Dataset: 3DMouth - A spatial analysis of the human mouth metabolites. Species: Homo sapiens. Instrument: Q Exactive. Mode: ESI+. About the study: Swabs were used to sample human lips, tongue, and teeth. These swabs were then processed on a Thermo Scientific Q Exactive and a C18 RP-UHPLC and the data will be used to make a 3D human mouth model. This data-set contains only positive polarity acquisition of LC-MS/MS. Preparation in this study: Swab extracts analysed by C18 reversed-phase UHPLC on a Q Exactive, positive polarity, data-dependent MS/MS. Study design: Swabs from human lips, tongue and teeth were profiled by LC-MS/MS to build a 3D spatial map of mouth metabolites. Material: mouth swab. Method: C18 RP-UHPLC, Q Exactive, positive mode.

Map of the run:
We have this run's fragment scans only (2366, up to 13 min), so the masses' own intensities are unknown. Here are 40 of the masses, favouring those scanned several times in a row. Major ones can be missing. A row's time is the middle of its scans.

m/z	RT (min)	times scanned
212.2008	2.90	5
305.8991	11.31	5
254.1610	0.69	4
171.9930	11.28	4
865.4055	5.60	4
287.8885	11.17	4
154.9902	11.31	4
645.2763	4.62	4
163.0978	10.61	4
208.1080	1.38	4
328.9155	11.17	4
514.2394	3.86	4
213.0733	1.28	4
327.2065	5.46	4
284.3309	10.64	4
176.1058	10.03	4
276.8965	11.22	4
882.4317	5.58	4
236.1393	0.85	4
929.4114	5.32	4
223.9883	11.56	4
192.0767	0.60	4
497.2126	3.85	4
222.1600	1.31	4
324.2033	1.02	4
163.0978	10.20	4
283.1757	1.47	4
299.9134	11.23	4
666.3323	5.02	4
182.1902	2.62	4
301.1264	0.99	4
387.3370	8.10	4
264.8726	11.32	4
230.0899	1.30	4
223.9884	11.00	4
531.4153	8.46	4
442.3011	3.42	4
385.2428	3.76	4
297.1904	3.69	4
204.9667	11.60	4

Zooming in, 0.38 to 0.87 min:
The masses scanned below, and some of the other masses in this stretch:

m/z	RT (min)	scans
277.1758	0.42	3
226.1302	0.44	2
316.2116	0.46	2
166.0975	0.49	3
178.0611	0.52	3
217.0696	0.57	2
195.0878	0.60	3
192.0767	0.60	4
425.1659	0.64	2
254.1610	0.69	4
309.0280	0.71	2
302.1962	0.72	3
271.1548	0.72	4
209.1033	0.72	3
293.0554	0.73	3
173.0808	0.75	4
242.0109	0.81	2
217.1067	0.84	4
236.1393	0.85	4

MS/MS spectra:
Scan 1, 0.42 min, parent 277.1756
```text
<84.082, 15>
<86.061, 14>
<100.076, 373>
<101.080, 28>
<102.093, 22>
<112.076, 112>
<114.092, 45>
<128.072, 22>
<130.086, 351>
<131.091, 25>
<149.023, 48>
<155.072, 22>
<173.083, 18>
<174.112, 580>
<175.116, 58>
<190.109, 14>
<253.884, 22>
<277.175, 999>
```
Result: Ion C12H25N2O5+, likely [M+H]+ of C12H24N2O5; structure open. Likely class: Oxazinanes.
Fragment ions:
  277.175: C12H25N2O5+ (precursor)
  174.112: C8H16NO3+ (loss of C4H9NO2)
  149.023: C8H5O3+
  130.086: C6H12NO2+ (loss of C6H13NO3)
  114.092: C6H12NO+ (loss of C6H13NO4)
  112.076: C6H10NO+ (loss of C6H15NO4)
  100.076: C5H10NO+ (loss of C7H15NO4)
Possible structures for C12H24N2O5 [M+H]+ (probability):
  0.15 [O-][N+]1(CCOCC[N+]2([O-])CCOCC2)CCOCC1 (in silico)
  0.04 4-[2-(2-morpholin-4-yloxyethoxy)ethoxy]morpholine, C(CON1CCOCC1)OCCON1CCOCC1
  0.81 something else

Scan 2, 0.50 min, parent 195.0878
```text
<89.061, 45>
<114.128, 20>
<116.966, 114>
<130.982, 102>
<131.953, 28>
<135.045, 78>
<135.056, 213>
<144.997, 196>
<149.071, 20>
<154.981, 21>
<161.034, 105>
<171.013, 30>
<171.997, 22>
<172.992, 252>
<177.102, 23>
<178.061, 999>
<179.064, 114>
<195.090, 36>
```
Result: The ion is C8H11N4O2+.
Fragment ions:
  195.090: C8H11N4O2+ (precursor)
  178.061: C8H8N3O2+ (loss of NH3)
  135.056: C7H7N2O+ (loss of CH4N2O)
Possible structures for C8H10N4O2 [M+H]+ (probability):
  0.38 [3-(carbamoylamino)phenyl]urea, NC(=O)Nc1cccc(NC(N)=O)c1
  0.04 3-(2-carbamoylhydrazinyl)benzamide, NC(=O)NNc1cccc(C(N)=O)c1
  0.58 something else

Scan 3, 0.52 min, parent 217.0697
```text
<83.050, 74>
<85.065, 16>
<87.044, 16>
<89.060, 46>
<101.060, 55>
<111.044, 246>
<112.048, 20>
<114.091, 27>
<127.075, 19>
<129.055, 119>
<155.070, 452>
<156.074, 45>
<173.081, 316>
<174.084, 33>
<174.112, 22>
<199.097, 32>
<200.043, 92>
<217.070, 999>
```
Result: The ion is C8H10N4NaO2+. Another ion of the same compound would help confirm this.
Fragment ions:
  217.070: C8H10N4NaO2+ (precursor)
  200.043: C8H7N3NaO2+ (loss of NH3)
  111.044: C6H7O2+ (loss of C2H3N4Na)
  101.060: C5H9O2+ (loss of C3HN4Na)
  83.050: C5H7O+ (loss of C3H3N4NaO)

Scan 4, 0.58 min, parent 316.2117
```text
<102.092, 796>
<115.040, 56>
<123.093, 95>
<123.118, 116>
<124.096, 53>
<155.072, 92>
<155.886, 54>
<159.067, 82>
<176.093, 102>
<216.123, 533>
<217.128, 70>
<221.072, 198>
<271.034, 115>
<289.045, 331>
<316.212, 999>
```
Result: Ion C16H30NO5+, likely [M+H]+ of C16H29NO5; structure open.
Fragment ions:
  316.212: C16H30NO5+ (precursor)
  216.123: C10H18NO4+ (loss of C6H12O)
  176.093: C7H14NO4+ (loss of C9H16O)
  159.067: C7H11O4+ (loss of C9H19NO)
  123.118: C9H15+ (loss of C7H15NO5)
  115.040: C5H7O3+
  102.092: C5H12NO+
Possible structures for C16H29NO5 [M+H]+ (probability):
  0.37 COC(=O)CCC(=O)OCCN1C(C)(C)CC(O)CC1(C)C
  0.04 C=C(CC(=O)OC)OOCCN1C(C)(C)CC(O)CC1(C)C
  0.03 CC1(C)CC(O)CC(C)(C)N1CCOC(=O)CCCC(=O)O (in silico)
  0.56 something else

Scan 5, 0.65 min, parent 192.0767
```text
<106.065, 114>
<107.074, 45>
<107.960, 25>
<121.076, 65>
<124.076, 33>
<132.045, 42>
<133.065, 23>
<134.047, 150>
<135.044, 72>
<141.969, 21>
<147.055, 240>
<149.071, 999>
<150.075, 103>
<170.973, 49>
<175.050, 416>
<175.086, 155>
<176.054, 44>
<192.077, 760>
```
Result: The ion is C9H10N3O2+.
Fragment ions:
  192.077: C9H10N3O2+ (precursor)
  175.050: C9H7N2O2+ (loss of NH3)
  149.071: C8H9N2O+ (loss of HNCO)
  147.055: C8H7N2O+ (loss of CH3NO)
  135.044: C8H7O2+ (loss of CH3N3)
  132.045: C8H6NO+ (loss of CH4N2O)
  121.076: C7H9N2+ (loss of C2HNO2)
  106.065: C7H8N+ (loss of C2H2N2O2)

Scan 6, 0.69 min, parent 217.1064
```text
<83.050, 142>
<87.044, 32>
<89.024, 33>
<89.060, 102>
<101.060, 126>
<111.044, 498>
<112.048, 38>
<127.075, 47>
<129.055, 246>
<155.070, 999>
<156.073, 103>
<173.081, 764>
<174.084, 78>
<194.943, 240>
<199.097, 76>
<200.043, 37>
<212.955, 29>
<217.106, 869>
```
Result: The ion is C10H17O5+.
Fragment ions:
  217.106: C10H17O5+ (precursor)
  199.097: C10H15O4+ (loss of H2O)
  129.055: C6H9O3+ (loss of C4H8O2)
  127.075: C7H11O2+ (loss of C3H6O3)
  111.044: C6H7O2+ (loss of C4H10O3)
  101.060: C5H9O2+ (loss of C5H8O3)
  89.060: C4H9O2+ (loss of C6H8O3)
  83.050: C5H7O+ (loss of C5H10O4)

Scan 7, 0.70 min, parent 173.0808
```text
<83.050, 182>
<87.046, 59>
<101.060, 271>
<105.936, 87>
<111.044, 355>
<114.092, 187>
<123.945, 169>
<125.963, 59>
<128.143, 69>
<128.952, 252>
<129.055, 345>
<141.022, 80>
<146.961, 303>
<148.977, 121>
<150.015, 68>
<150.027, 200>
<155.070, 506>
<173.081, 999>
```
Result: The ion is C8H13O4+. May be an in-source fragment.
Fragment ions:
  129.055: C6H9O3+ (loss of C2H4O)
  111.044: C6H7O2+ (loss of C2H6O2)
  101.060: C5H9O2+ (loss of C3H4O2)
  87.046: C4H7O2+ (loss of C4H6O2)
  83.050: C5H7O+ (loss of C3H6O3)

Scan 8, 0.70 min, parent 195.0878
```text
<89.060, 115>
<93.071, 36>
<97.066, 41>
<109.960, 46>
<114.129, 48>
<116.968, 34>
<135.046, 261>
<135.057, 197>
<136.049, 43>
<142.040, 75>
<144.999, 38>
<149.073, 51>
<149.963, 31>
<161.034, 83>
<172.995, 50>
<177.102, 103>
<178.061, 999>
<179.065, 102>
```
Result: The ion is C8H11N4O2+.
Fragment ions:
  178.061: C8H8N3O2+ (loss of NH3)
  135.057: C7H7N2O+ (loss of CH4N2O)
  97.066: C6H9O+ (loss of C2H2N4O)
Possible structures for C8H10N4O2 [M+H]+ (probability):
  0.38 [3-(carbamoylamino)phenyl]urea, NC(=O)Nc1cccc(NC(N)=O)c1
  0.04 3-(2-carbamoylhydrazinyl)benzamide, NC(=O)NNc1cccc(C(N)=O)c1
  0.58 something else

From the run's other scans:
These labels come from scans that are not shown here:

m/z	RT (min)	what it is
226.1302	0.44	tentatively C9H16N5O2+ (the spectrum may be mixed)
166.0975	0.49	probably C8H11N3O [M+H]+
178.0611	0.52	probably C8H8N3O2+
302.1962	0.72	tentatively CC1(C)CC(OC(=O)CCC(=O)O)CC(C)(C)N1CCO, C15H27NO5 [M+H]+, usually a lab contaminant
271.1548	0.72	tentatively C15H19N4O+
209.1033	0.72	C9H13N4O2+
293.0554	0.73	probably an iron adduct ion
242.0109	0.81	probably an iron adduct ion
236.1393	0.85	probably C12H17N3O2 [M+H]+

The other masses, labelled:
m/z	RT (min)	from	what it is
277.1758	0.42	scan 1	probably C12H24N2O5 [M+H]+
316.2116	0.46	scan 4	probably C16H29NO5 [M+H]+
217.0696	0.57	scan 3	probably C8H10N4NaO2+
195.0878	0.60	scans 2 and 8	C8H11N4O2+
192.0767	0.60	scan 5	C9H10N3O2+
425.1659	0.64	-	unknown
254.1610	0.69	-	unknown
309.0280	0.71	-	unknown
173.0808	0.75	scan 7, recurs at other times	C8H13O4+ (perhaps background, or a peak's tail)
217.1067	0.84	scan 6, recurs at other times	C10H17O5+ (perhaps background, or a peak's tail)